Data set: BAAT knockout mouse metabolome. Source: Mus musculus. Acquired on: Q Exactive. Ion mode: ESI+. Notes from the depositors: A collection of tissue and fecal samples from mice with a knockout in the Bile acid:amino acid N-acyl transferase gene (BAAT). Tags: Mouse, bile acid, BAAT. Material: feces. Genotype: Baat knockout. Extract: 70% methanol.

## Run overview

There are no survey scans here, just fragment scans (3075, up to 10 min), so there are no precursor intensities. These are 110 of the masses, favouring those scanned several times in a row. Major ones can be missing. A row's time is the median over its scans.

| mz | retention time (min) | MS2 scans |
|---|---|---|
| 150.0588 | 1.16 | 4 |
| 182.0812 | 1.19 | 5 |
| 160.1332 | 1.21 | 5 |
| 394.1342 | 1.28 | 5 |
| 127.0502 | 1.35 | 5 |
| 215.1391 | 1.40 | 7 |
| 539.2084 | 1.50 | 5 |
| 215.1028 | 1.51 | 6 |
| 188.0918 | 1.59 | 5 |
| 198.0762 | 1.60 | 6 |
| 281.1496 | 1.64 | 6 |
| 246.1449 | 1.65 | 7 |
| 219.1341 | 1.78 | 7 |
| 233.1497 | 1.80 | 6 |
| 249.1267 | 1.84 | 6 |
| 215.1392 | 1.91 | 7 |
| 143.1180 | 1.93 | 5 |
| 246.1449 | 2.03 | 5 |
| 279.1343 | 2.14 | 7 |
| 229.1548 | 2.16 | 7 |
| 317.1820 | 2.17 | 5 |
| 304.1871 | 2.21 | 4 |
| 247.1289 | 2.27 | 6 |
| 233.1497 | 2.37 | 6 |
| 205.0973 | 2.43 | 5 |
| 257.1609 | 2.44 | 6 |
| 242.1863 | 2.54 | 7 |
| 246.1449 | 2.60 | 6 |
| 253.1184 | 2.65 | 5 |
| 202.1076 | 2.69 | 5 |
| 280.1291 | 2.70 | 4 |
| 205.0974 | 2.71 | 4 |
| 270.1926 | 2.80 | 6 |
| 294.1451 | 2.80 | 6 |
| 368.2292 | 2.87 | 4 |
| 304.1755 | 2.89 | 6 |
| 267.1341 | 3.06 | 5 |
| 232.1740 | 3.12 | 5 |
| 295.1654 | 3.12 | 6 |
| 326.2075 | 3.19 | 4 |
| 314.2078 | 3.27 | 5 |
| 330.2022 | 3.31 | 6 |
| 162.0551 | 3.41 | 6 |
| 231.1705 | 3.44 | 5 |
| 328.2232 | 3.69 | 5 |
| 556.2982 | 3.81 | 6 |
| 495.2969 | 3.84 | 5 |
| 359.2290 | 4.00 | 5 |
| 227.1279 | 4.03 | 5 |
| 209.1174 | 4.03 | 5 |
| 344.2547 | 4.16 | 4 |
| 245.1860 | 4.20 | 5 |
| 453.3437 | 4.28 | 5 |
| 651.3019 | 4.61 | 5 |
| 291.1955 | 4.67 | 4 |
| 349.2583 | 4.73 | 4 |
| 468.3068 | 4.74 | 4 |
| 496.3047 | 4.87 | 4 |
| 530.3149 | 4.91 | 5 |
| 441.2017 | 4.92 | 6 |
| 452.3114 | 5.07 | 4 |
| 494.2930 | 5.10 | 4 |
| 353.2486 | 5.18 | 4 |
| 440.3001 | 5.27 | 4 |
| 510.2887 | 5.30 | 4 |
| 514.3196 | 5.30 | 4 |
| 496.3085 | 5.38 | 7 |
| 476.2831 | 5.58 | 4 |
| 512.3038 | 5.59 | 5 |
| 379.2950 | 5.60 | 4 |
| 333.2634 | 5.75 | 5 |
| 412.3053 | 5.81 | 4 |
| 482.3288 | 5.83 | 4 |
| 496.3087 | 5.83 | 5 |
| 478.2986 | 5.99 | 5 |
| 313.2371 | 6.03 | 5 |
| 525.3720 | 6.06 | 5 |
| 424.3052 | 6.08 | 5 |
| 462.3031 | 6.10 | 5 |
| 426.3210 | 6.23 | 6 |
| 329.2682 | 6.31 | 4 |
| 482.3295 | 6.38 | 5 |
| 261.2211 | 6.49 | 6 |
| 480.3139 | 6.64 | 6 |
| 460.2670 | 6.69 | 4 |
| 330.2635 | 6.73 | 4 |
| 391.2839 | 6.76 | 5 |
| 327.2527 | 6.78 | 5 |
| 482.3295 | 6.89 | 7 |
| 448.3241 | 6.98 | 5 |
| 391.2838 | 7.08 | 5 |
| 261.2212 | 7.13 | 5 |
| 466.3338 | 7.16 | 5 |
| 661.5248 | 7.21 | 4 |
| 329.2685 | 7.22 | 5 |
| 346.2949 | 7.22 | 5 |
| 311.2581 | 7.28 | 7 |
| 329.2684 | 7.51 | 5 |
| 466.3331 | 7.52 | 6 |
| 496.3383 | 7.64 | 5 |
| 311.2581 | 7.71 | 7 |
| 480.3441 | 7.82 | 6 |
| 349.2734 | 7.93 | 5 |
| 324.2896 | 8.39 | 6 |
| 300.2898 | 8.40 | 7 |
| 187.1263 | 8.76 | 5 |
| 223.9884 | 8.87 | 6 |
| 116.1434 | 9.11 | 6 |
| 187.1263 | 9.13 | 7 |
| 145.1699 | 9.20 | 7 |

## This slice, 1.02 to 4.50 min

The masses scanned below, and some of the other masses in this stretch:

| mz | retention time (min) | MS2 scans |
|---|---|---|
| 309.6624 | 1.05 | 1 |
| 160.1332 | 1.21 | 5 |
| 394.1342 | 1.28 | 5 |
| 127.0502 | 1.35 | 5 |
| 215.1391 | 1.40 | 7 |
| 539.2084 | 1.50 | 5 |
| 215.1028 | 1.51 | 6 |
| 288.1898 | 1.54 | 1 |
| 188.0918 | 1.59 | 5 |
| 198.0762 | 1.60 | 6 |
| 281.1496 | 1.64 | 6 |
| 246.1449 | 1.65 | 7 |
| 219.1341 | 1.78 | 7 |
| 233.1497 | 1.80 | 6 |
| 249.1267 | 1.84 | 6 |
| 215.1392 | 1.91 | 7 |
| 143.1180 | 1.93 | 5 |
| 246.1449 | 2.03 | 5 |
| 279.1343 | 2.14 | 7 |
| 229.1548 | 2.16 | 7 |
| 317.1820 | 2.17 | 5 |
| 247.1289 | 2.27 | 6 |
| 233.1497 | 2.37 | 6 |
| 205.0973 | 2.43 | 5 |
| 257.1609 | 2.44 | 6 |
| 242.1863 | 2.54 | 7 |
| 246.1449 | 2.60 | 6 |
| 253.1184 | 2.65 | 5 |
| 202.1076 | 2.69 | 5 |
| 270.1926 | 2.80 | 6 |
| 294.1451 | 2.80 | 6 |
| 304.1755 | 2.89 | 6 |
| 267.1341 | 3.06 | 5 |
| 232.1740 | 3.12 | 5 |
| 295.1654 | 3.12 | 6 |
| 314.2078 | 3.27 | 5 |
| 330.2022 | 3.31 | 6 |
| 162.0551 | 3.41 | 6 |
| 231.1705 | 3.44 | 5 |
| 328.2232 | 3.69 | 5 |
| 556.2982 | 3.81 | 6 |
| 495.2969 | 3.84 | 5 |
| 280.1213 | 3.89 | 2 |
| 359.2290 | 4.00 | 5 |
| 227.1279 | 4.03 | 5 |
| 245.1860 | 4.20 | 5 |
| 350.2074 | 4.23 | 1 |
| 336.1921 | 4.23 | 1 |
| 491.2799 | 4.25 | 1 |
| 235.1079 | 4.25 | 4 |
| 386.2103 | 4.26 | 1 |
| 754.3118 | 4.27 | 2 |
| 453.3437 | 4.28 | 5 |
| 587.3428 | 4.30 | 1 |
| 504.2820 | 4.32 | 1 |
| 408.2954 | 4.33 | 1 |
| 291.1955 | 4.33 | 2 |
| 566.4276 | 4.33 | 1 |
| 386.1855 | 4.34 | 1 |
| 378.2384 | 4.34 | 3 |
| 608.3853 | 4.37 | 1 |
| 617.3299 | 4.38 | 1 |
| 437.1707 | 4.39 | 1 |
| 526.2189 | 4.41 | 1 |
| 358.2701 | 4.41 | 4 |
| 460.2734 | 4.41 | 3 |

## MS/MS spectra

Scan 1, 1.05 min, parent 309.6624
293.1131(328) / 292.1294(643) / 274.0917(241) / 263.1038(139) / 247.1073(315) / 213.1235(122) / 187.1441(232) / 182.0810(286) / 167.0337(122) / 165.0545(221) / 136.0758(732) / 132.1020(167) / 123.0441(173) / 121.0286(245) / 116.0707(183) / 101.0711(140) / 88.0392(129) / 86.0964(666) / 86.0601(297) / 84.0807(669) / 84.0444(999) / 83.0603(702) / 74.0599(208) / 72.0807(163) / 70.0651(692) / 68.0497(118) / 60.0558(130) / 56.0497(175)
By mass alone: 101.0711 C4H9N2O+, 88.0392 C3H6NO2+, 86.0964 C5H12N+, 86.0601 C4H8NO+, 84.0807 C5H10N+, 84.0444 C4H6NO+, 83.0603 C4H7N2+, 74.0599 C3H8NO+, 72.0807 C4H10N+, 70.0651 C4H8N+, 68.0497 C4H6N+, 56.0497 C3H6N+. No formula scored well. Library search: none.

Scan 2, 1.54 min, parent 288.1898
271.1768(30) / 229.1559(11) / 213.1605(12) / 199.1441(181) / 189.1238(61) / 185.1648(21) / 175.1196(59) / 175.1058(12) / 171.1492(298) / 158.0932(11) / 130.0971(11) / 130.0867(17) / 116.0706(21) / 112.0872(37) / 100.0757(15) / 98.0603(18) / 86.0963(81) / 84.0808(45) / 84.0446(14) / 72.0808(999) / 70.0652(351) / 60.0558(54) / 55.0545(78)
By mass alone: 171.1492 C9H19N2O+, 86.0963 C5H12N+, 72.0808 C4H10N+, 70.0652 C4H8N+, 55.0545 C4H7+. No formula scored well. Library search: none.

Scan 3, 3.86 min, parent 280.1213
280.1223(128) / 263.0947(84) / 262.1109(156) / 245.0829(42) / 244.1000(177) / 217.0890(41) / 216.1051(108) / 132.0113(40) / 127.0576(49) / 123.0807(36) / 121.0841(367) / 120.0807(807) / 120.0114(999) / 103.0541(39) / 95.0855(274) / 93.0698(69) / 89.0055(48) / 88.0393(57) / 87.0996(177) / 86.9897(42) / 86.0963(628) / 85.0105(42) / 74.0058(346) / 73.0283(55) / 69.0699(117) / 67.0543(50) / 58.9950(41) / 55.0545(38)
Ion C11H22NO5S+, likely [M+H]+ of C11H21NO5S; structure open. This scan alone may not settle the call. Confidence 0.90.
Peaks:
  58.9950 C2H3S+
  67.0543 C5H7+
  69.0699 C5H9+
  73.0283 C3H5O2+
  74.0058 C2H4NS+
  85.0105 C4H5S+
  86.0963 C5H12N+
  86.9897 C3H3OS+
  88.0393 C3H6NO2+
  89.0055 C3H5OS+
  93.0698 C7H9+
  95.0855 C7H11+
  120.0114 C3H6NO2S+
  120.0807 C8H10N+
  127.0576 C7H11S+
  132.0113 C4H6NO2S+
  216.1051 C10H18NO2S+ (CH2O2 + H2O lost)
  217.0890 C10H17O3S+ (CH5NO2 lost)
  244.1000 C11H18NO3S+ (2 H2O lost)
  262.1109 C11H20NO4S+ (H2O lost)
  263.0947 C11H19O5S+ (NH3 lost)
  280.1223 C11H22NO5S+ precursor
Chance of each structure for C11H21NO5S [M+H]+:
  CCCCCC(O)C(SCC(N)C(=O)O)C(=O)O (in silico): 12%
  none of these: 88%

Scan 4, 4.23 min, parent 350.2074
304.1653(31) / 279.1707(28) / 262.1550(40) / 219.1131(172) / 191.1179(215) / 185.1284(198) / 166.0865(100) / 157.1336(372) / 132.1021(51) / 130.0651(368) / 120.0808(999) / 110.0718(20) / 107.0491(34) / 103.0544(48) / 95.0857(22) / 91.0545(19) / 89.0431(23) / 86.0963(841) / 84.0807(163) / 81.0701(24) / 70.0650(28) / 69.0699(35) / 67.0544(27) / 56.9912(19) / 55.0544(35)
Ion C18H28N3O4+, likely [M+H]+ of C18H27N3O4; structure open. Confidence 0.96.
Peaks:
  84.0807 C5H10N+
  86.0963 C5H12N+
  103.0544 C8H7+
  120.0808 C8H10N+
  130.0651 C9H8N+
  132.1021 C6H14NO2+
  157.1336 C8H17N2O+
  166.0865 C9H12NO2+
  185.1284 C9H17N2O2+
  191.1179 C11H15N2O+
  219.1131 C12H15N2O2+
  262.1550 C14H20N3O2+ (C4H8O2 lost)
Chance of each structure for C18H27N3O4 [M+H]+:
  Ala-Phe-Leu, CC(C)CC(NC(=O)C(Cc1ccccc1)NC(=O)C(C)N)C(=O)O: 16%
  Ala-Phe-Ile, CCC(C)C(NC(=O)C(Cc1ccccc1)NC(=O)C(C)N)C(=O)O: 12%
  none of these: 72%

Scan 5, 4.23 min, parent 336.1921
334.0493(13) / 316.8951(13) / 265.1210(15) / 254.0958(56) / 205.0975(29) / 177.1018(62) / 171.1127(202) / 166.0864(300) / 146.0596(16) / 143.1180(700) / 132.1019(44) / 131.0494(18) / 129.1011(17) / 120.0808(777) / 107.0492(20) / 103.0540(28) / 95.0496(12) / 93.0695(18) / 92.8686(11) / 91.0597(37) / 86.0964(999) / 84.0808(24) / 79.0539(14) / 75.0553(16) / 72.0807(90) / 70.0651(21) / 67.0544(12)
Tentatively Gly-Leu-Phe, CC(C)CC(NC(=O)CN)C(=O)NC(Cc1ccccc1)C(=O)O or a related isomer (C17H25N3O4, [M+H]+). Confidence 0.51.
Peaks:
  72.0807 C4H10N+
  86.0964 C5H12N+
  120.0808 C8H10N+
  132.1019 C6H14NO2+
  143.1180 C7H15N2O+
  166.0864 C9H12NO2+
  171.1127 C8H15N2O2+
  177.1018 C10H13N2O+
Chance of each structure for C17H25N3O4 [M+H]+:
  Gly-Leu-Phe, CC(C)CC(NC(=O)CN)C(=O)NC(Cc1ccccc1)C(=O)O: 29%
  Gly-Phe-Leu, CC(C)CC(NC(=O)C(Cc1ccccc1)NC(=O)CN)C(=O)O: 5%
  Gly-Phe-Ile, CCC(C)C(NC(=O)C(Cc1ccccc1)NC(=O)CN)C(=O)O: 5%
  Gly-Ile-Phe, CCC(C)C(NC(=O)CN)C(=O)NC(Cc1ccccc1)C(=O)O: 5%
  none of these: 56%

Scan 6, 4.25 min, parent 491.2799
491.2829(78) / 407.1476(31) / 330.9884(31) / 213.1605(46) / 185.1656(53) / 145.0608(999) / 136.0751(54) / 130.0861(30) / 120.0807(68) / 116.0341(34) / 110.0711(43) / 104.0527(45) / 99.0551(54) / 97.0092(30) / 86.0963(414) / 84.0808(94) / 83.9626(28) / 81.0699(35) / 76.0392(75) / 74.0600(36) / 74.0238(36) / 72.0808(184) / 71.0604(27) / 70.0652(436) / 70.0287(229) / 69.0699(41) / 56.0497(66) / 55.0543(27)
By mass alone: 145.0608 C5H9N2O3+, 120.0807 C8H10N+, 99.0551 C4H7N2O+, 86.0963 C5H12N+, 84.0808 C5H10N+, 76.0392 C2H6NO2+, 72.0808 C4H10N+, 70.0652 C4H8N+, 70.0287 C3H4NO+, 56.0497 C3H6N+. Tentative formulas, best first: C24H39N6O3S+, score 0.19. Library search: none.

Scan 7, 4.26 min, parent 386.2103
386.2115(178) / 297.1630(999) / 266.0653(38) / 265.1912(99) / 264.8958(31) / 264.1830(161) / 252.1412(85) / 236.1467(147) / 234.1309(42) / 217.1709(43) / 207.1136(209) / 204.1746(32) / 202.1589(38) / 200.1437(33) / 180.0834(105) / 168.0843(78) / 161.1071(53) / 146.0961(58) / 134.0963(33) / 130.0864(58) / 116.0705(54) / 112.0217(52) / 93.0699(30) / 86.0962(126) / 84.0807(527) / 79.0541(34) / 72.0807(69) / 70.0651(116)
Tentative formulas, best first: C18H32N3O4S+, score 0.59. The first would be C18H31N3O4S as [M+H]+. Under C18H32N3O4S+: fragments: 297.1630 C15H25N2O2S+, 265.1912 C15H25N2O2+, 252.1412 C14H22NOS+, 236.1467 C14H22NS+, 234.1309 C14H20NS+, 217.1709 C14H21N2+, 207.1136 C11H15N2O2+, 180.0834 C10H14NS+, 168.0843 C9H14NS+, 161.1071 C10H13N2+, 146.0961 C10H12N+, 130.0864 C6H12NO2+, 116.0705 C5H10NO2+, 112.0217 C5H6NS+, 86.0962 C5H12N+, 84.0807 C5H10N+, 72.0807 C4H10N+, 70.0651 C4H8N+. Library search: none.

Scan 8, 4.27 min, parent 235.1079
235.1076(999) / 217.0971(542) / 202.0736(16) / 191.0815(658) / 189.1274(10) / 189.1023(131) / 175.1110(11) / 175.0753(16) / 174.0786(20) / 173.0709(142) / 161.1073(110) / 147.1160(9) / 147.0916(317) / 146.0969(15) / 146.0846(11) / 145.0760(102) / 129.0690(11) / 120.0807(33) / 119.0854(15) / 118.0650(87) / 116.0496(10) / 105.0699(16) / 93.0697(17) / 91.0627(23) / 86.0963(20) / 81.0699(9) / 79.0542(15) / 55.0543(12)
[M+H]+ of C12H14N2O3; best candidate, uncertain: 4-(2-hydroxyethyl)-6,7-dimethyl-1H-quinoxaline-2,3-dione, Cc1cc2[nH]c(=O)c(=O)n(CCO)c2cc1C. Confidence 0.59. Likely class: Diazanaphthalenes.
Peaks:
  118.0650 C8H8N+
  120.0807 C8H10N+
  145.0760 C9H9N2+ (C3H6O3 lost)
  147.0916 C9H11N2+ (C3H4O3 lost)
  161.1073 C10H13N2+ (C2H2O3 lost)
  173.0709 C10H9N2O+ (C2H6O2 lost)
  189.1023 C11H13N2O+ (CH2O2 lost)
  191.0815 C10H11N2O2+ (C2H4O lost)
  217.0971 C12H13N2O2+ (H2O lost)
  235.1076 C12H15N2O3+ precursor
Chance of each structure for C12H14N2O3 [M+H]+:
  4-(2-hydroxyethyl)-6,7-dimethyl-1H-quinoxaline-2,3-dione, Cc1cc2[nH]c(=O)c(=O)n(CCO)c2cc1C: 59%
  none of these: 41%

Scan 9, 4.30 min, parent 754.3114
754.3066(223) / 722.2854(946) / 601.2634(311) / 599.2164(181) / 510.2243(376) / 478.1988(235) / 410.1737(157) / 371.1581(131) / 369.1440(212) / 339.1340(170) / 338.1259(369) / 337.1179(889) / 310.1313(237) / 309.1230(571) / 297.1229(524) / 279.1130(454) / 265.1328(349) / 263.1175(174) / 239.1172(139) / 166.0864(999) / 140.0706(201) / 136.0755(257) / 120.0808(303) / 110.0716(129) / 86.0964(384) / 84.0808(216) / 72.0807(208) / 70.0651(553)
Neutral losses: CH4O to 722.2854. By mass alone: 140.0706 C7H10NO2+, 136.0755 C8H10NO+, 120.0808 C8H10N+, 110.0716 C5H8N3+, 86.0964 C5H12N+, 84.0808 C5H10N+, 72.0807 C4H10N+, 70.0651 C4H8N+. No formula scored well. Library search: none.

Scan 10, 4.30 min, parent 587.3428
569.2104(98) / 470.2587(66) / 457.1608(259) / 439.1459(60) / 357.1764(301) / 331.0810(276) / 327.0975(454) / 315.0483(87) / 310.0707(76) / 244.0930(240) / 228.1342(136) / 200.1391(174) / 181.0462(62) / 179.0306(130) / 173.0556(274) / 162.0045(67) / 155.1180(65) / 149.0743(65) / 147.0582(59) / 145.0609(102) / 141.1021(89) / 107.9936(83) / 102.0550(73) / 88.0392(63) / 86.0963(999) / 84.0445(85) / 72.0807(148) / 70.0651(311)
Ion formula probably C26H47N6O9+. Confidence 0.69.
Peaks:
  70.0651 C4H8N+
  72.0807 C4H10N+
  84.0445 C4H6NO+
  86.0963 C5H12N+
  88.0392 C3H6NO2+
  102.0550 C4H8NO2+
  107.9936 CH2NO5+
  141.1021 C7H13N2O+
  145.0609 C5H9N2O3+
  155.1180 C8H15N2O+
  173.0556 C6H9N2O4+
  200.1391 C9H18N3O2+
  228.1342 C10H18N3O3+
  244.0930 C9H14N3O5+
  310.0707 C17H12NO5+
  357.1764 C15H25N4O6+

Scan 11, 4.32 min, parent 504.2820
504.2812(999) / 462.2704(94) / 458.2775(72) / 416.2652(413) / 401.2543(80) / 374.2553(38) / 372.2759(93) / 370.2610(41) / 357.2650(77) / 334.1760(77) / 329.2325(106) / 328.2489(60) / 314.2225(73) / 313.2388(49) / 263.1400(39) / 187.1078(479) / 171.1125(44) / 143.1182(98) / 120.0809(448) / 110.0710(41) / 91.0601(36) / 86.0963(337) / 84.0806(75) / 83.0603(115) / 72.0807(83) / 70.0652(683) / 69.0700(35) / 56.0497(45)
Ion formula probably C25H38N5O6+. Confidence 0.65.
Peaks:
  56.0497 C3H6N+
  69.0700 C5H9+
  70.0652 C4H8N+
  72.0807 C4H10N+
  83.0603 C4H7N2+
  84.0806 C5H10N+
  86.0963 C5H12N+
  110.0710 C5H8N3+
  120.0809 C8H10N+
  143.1182 C7H15N2O+
  171.1125 C8H15N2O2+
  187.1078 C8H15N2O3+
  263.1400 C14H19N2O3+
  313.2388 C19H29N4+
  314.2225 C19H28N3O+
  328.2489 C19H30N5+
  334.1760 C17H24N3O4+
  357.2650 C21H33N4O+
  370.2610 C21H32N5O+
  372.2759 C21H34N5O+
  374.2553 C20H32N5O2+
  401.2543 C22H33N4O3+
  416.2652 C22H34N5O3+ (C3H4O3 lost)
  458.2775 C24H36N5O4+ (CH2O2 lost)
  462.2704 C23H36N5O5+ (C2H2O lost)
  504.2812 C25H38N5O6+ precursor

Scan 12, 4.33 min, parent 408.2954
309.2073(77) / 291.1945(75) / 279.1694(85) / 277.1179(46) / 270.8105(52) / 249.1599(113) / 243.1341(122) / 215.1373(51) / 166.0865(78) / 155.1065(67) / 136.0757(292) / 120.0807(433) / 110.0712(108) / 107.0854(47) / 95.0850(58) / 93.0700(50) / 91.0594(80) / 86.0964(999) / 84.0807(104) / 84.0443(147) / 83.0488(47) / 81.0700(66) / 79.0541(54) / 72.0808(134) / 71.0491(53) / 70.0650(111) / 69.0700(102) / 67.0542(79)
By mass alone: 166.0865 C9H12NO2+, 155.1065 C9H15O2+, 136.0757 C8H10NO+, 120.0807 C8H10N+, 110.0712 C5H8N3+, 95.0850 C7H11+, 93.0700 C7H9+, 86.0964 C5H12N+, 84.0807 C5H10N+, 84.0443 C4H6NO+, 81.0700 C6H9+, 79.0541 C6H7+, 72.0808 C4H10N+, 71.0491 C4H7O+, 70.0650 C4H8N+, 69.0700 C5H9+, 67.0542 C5H7+. Tentative formulas, best first: C20H42NO7+, score 0.37. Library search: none.

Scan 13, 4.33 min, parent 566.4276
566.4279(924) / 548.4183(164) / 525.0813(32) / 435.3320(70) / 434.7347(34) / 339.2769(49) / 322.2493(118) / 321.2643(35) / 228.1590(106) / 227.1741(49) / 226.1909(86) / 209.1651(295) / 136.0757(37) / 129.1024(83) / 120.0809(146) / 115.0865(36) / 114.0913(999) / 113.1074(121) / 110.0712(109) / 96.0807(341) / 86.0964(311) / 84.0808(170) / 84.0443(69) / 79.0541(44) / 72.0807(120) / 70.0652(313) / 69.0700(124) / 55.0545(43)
Ion formula probably C30H56N5O5+. Confidence 0.59.
Peaks:
  55.0545 C4H7+
  69.0700 C5H9+
  70.0652 C4H8N+
  72.0807 C4H10N+
  79.0541 C6H7+
  84.0443 C4H6NO+
  84.0808 C5H10N+
  86.0964 C5H12N+
  96.0807 C6H10N+
  110.0712 C5H8N3+
  113.1074 C6H13N2+
  114.0913 C6H12NO+
  120.0809 C8H10N+
  129.1024 C6H13N2O+
  209.1651 C12H21N2O+
  226.1909 C12H24N3O+
  228.1590 C12H22NO3+
  322.2493 C18H32N3O2+
  435.3320 C24H43N4O3+
  548.4183 C30H54N5O4+ (H2O lost)
  566.4279 C30H56N5O5+ precursor
Chance of each structure for C30H55N5O5 [M+H]+:
  O=C1CCCCCNC(=O)CCCCCNC(=O)CCCCCNC(=O)CCCCCNC(=O)CCCCCN1: 48%
  none of these: 52%

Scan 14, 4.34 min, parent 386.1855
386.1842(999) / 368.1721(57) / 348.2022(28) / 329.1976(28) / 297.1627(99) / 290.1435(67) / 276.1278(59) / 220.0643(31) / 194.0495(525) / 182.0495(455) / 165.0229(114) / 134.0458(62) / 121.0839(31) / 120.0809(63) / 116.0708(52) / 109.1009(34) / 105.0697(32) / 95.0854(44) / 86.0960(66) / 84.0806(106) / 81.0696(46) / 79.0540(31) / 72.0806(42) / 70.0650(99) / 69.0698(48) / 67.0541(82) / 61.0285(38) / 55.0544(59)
Tentative formulas, best first: C16H28N5O4S+, score 0.57. The first would be C16H27N5O4S as [M+H]+. Under C16H28N5O4S+: fragments: 297.1627 C15H25N2O2S+, 290.1435 C14H20N5S+, 276.1278 C13H18N5S+, 220.0643 C8H14NO4S+, 194.0495 C7H8N5S+, 182.0495 C6H8N5S+, 165.0229 C6H5N4S+, 134.0458 C5H4N5+, 120.0809 C8H10N+, 116.0708 C5H10NO2+, 109.1009 C8H13+, 105.0697 C8H9+, 95.0854 C7H11+, 86.0960 C5H12N+, 84.0806 C5H10N+, 81.0696 C6H9+, 79.0540 C6H7+, 72.0806 C4H10N+, 70.0650 C4H8N+, 69.0698 C5H9+, 67.0541 C5H7+, 61.0285 C2H5O2+, 55.0544 C4H7+. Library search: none.

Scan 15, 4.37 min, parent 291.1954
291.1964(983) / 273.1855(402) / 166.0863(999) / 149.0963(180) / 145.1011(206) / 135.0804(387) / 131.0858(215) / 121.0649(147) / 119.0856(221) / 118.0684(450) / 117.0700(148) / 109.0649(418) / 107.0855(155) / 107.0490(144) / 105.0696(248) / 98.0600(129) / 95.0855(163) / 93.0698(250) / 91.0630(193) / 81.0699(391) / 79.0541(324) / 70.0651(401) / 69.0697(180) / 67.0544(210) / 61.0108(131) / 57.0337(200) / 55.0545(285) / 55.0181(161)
Neutral losses: H2O to 273.1855. By mass alone: 149.0963 C10H13O+, 145.1011 C11H13+, 135.0804 C9H11O+, 131.0858 C10H11+, 121.0649 C8H9O+, 119.0856 C9H11+, 117.0700 C9H9+, 109.0649 C7H9O+, 107.0855 C8H11+, 107.0490 C7H7O+, 105.0696 C8H9+, 98.0600 C5H8NO+, 95.0855 C7H11+, 93.0698 C7H9+, 81.0699 C6H9+, 79.0541 C6H7+, 70.0651 C4H8N+, 69.0697 C5H9+, 67.0544 C5H7+, 57.0337 C3H5O+, 55.0545 C4H7+, 55.0181 C3H3O+. No formula scored well. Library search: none.

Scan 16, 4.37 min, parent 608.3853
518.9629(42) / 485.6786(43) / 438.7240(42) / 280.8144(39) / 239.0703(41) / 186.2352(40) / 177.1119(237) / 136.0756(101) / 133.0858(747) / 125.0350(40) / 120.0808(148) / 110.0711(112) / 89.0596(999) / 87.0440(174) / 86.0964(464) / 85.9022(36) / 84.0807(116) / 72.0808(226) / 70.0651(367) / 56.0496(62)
Ion formula probably C26H58NO14+. Confidence 0.78.
Peaks:
  87.0440 C4H7O2+
  89.0596 C4H9O2+
  133.0858 C6H13O3+
  177.1119 C8H17O4+
  239.0703 C15H11O3+

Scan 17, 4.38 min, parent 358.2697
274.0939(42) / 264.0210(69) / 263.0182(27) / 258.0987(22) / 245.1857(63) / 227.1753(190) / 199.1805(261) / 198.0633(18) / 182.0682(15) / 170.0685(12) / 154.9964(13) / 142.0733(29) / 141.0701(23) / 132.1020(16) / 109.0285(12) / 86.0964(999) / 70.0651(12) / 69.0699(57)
Ion C18H36N3O4+, likely [M+H]+ of C18H35N3O4; structure open. Confidence 0.98.
Peaks:
  69.0699 C5H9+
  86.0964 C5H12N+
  199.1805 C11H23N2O+
  227.1753 C12H23N2O2+
  245.1857 C12H25N2O3+
Chance of each structure for C18H35N3O4 [M+H]+:
  Ile-Ile-Ile, CCC(C)C(N)C(=O)NC(C(=O)NC(C(=O)O)C(C)CC)C(C)CC: 9%
  Leu-leu-leu, CC(C)CC(N)C(=O)NC(CC(C)C)C(=O)NC(CC(C)C)C(=O)O: 8%
  Ile-Leu-Ile, CCC(C)C(N)C(=O)NC(CC(C)C)C(=O)NC(C(=O)O)C(C)CC: 4%
  Ile-Ile-Leu, CCC(C)C(N)C(=O)NC(C(=O)NC(CC(C)C)C(=O)O)C(C)CC: 3%
  none of these: 76%

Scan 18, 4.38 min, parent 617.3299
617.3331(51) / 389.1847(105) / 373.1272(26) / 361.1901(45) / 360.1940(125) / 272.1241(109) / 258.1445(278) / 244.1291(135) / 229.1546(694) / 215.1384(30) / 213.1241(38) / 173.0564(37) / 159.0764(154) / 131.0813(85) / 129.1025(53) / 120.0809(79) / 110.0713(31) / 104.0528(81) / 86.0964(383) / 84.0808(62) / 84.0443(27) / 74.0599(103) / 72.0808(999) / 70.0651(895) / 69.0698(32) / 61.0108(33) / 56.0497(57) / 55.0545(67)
Ion C30H45N6O8+, likely [M+H]+ of C30H44N6O8; structure open. Confidence 0.82. Likely class: Polypeptides. This scan alone may not settle the call.
Peaks:
  55.0545 C4H7+
  56.0497 C3H6N+
  70.0651 C4H8N+
  72.0808 C4H10N+
  74.0599 C3H8NO+
  84.0808 C5H10N+
  86.0964 C5H12N+
  120.0809 C8H10N+
  129.1025 C6H13N2O+
  131.0813 C5H11N2O2+
  159.0764 C6H11N2O3+
  229.1546 C11H21N2O3+
  244.1291 C10H18N3O4+
  258.1445 C11H20N3O4+
  272.1241 C11H18N3O5+
  361.1901 C23H25N2O2+
  389.1847 C21H27NO6+•
  617.3331 C30H45N6O8+ precursor
Chance of each structure for C30H44N6O8 [M+H]+:
  CC(N)C(=O)N1CCCC1C(=O)N1CCCC1C(=O)NC(CO)C(=O)NC(C(=O)NC(Cc1ccccc1)C(=O)O)C(C)C (in silico): 16%
  none of these: 84%

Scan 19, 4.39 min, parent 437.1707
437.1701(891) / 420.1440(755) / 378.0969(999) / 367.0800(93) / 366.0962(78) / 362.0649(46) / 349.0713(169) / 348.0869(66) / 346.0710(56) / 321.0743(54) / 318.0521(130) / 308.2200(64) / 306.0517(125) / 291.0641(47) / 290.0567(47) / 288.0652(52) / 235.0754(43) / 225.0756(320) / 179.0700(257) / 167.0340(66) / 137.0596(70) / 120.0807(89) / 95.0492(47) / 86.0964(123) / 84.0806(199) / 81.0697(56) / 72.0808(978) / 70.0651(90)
Ion C24H25N2O6+, likely [M+H]+ of C24H24N2O6; structure open. Confidence 0.85.
Peaks:
  70.0651 C4H8N+
  72.0808 C4H10N+
  81.0697 C6H9+
  84.0806 C5H10N+
  86.0964 C5H12N+
  95.0492 C6H7O+
  120.0807 C8H10N+
  137.0596 C8H9O2+
  167.0340 C8H7O4+
  179.0700 C10H11O3+
  225.0756 C11H13O5+
  235.0754 C16H11O2+
  288.0652 C18H10NO3+
  291.0641 C18H11O4+
  306.0517 C18H10O5+•
  318.0521 C19H10O5+•
  348.0869 C20H14NO5+ (C4H11NO lost)
  349.0713 C20H13O6+ (C4H12N2 lost)
  366.0962 C20H16NO6+ (C4H9N lost)
  378.0969 C21H16NO6+ (C3H9N lost)
  420.1440 C24H22NO6+ (NH3 lost)
  437.1701 C24H25N2O6+ precursor

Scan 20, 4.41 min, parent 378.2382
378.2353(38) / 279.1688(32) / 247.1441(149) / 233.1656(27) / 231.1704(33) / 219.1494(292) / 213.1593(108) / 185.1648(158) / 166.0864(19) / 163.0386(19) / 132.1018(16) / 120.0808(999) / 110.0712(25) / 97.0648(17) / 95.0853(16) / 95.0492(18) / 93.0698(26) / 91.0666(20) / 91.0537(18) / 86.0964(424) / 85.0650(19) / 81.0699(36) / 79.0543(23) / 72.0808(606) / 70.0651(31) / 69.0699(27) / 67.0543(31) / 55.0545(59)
Tentatively Val-Phe-Ile, CCC(C)C(NC(=O)C(Cc1ccccc1)NC(=O)C(N)C(C)C)C(=O)O or a related isomer (C20H31N3O4, [M+H]+). Confidence 0.52.
Peaks:
  55.0545 C4H7+
  72.0808 C4H10N+
  86.0964 C5H12N+
  120.0808 C8H10N+
  185.1648 C10H21N2O+
  213.1593 C11H21N2O2+
  219.1494 C13H19N2O+
  247.1441 C14H19N2O2+
  378.2353 C20H32N3O4+ precursor

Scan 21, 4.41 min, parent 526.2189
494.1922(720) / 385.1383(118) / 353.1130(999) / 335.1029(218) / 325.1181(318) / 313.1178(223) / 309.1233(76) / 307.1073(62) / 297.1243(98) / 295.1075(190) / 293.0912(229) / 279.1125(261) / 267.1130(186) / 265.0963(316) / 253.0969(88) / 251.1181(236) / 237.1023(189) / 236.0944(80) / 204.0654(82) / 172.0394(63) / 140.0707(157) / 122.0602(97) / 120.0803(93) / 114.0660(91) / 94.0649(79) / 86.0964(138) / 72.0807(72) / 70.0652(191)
Neutral losses: CH4O to 494.1922. By mass alone: 140.0707 C7H10NO2+, 122.0602 C7H8NO+, 120.0803 C8H10N+, 114.0660 C4H8N3O+, 94.0649 C6H8N+, 86.0964 C5H12N+, 72.0807 C4H10N+, 70.0652 C4H8N+. No formula scored well. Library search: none.

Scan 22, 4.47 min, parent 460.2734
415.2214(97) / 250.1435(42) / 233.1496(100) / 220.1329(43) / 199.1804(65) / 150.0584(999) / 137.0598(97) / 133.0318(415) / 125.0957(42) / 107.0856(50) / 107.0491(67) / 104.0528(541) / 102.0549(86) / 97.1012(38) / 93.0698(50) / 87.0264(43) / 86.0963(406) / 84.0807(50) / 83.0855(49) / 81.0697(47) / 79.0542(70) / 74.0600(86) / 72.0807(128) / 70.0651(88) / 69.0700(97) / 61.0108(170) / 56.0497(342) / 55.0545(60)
Ion C23H42NO6S+, likely [M+H]+ of C23H41NO6S; structure open. Confidence 0.71. Likely class: Carboxylic acids and derivatives.
Peaks:
  55.0545 C4H7+
  56.0497 C3H6N+
  61.0108 C2H5S+
  69.0700 C5H9+
  70.0651 C4H8N+
  72.0807 C4H10N+
  74.0600 C3H8NO+
  79.0542 C6H7+
  81.0697 C6H9+
  83.0855 C6H11+
  84.0807 C5H10N+
  86.0963 C5H12N+
  87.0264 C4H7S+
  93.0698 C7H9+
  102.0549 C4H8NO2+
  104.0528 C4H10NS+
  107.0491 C7H7O+
  107.0856 C8H11+
  125.0957 C8H13O+
  133.0318 C5H9O2S+
  137.0598 C8H9O2+
  150.0584 C5H12NO2S+
  220.1329 C13H18NO2+
  250.1435 C14H20NO3+

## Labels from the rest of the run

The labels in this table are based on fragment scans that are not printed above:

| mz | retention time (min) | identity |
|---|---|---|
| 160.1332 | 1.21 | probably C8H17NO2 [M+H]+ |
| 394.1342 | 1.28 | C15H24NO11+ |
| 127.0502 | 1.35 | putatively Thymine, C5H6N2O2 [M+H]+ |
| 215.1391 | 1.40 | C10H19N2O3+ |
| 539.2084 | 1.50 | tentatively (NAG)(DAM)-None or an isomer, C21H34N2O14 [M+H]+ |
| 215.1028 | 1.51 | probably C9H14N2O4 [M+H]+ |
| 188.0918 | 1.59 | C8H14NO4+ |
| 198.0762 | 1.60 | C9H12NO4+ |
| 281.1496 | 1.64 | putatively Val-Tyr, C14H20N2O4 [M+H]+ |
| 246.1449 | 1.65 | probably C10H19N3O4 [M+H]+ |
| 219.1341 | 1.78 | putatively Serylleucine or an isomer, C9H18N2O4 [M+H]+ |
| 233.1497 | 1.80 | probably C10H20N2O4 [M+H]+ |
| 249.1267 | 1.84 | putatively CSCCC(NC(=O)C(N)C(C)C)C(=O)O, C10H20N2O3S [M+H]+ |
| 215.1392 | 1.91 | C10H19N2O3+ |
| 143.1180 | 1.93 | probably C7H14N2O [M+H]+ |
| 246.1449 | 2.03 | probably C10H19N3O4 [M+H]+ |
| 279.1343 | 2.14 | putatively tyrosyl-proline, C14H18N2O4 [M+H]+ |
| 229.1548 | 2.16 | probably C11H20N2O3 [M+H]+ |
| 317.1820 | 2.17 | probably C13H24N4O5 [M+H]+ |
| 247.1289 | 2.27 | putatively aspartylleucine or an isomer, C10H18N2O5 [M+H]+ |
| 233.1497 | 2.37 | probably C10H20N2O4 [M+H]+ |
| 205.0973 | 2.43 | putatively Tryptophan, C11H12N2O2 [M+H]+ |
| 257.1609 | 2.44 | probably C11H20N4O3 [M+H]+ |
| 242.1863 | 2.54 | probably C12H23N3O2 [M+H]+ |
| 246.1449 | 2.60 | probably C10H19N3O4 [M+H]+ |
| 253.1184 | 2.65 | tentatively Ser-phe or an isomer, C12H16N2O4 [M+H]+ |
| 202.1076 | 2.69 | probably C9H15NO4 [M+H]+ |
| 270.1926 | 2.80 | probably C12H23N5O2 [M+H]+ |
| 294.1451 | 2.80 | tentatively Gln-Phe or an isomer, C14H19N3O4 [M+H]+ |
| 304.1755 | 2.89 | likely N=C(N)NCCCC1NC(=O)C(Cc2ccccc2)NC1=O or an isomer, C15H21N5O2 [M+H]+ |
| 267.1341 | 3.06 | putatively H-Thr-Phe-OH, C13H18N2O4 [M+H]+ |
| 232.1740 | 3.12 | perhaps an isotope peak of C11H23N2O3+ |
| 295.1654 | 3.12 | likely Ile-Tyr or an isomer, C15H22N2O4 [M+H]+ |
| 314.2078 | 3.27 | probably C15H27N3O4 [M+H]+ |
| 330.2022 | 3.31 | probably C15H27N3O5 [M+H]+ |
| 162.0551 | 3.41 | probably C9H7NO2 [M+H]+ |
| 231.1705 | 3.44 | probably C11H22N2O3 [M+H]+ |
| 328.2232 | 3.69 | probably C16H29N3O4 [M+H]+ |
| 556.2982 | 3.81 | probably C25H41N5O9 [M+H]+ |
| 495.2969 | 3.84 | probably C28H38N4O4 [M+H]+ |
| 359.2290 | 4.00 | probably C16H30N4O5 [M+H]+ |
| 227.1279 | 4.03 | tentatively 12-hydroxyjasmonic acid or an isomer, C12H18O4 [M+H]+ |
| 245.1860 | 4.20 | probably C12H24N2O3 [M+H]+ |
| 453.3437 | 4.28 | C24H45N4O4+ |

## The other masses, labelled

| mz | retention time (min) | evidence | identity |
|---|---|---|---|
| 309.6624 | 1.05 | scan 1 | unlabelled |
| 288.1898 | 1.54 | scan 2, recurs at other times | unlabelled (perhaps background, or a peak's tail) |
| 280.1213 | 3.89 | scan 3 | probably C11H21NO5S [M+H]+ |
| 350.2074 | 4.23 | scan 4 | probably C18H27N3O4 [M+H]+ |
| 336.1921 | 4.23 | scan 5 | tentatively Gly-Leu-Phe or an isomer, C17H25N3O4 [M+H]+ |
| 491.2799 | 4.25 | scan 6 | unlabelled |
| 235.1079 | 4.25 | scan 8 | tentatively 4-(2-hydroxyethyl)-6,7-dimethyl-1H-quinoxaline-2,3-dione, C12H14N2O3 [M+H]+ |
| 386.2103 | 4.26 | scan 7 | unlabelled |
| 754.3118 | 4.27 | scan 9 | unlabelled |
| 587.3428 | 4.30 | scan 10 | tentatively C26H47N6O9+ |
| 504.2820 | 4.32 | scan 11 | tentatively C25H38N5O6+ |
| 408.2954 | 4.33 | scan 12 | unlabelled |
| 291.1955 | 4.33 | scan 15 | unlabelled |
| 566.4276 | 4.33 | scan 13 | tentatively C30H56N5O5+ |
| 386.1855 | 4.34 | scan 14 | unlabelled |
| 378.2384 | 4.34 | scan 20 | tentatively Val-Phe-Ile or an isomer, C20H31N3O4 [M+H]+ |
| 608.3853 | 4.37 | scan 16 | tentatively C26H58NO14+ |
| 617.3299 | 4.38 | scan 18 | probably C30H44N6O8 [M+H]+ |
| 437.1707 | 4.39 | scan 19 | probably C24H24N2O6 [M+H]+ |
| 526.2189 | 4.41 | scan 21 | unlabelled |
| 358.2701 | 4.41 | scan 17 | probably C18H35N3O4 [M+H]+ |
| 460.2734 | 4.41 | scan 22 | probably C23H41NO6S [M+H]+ |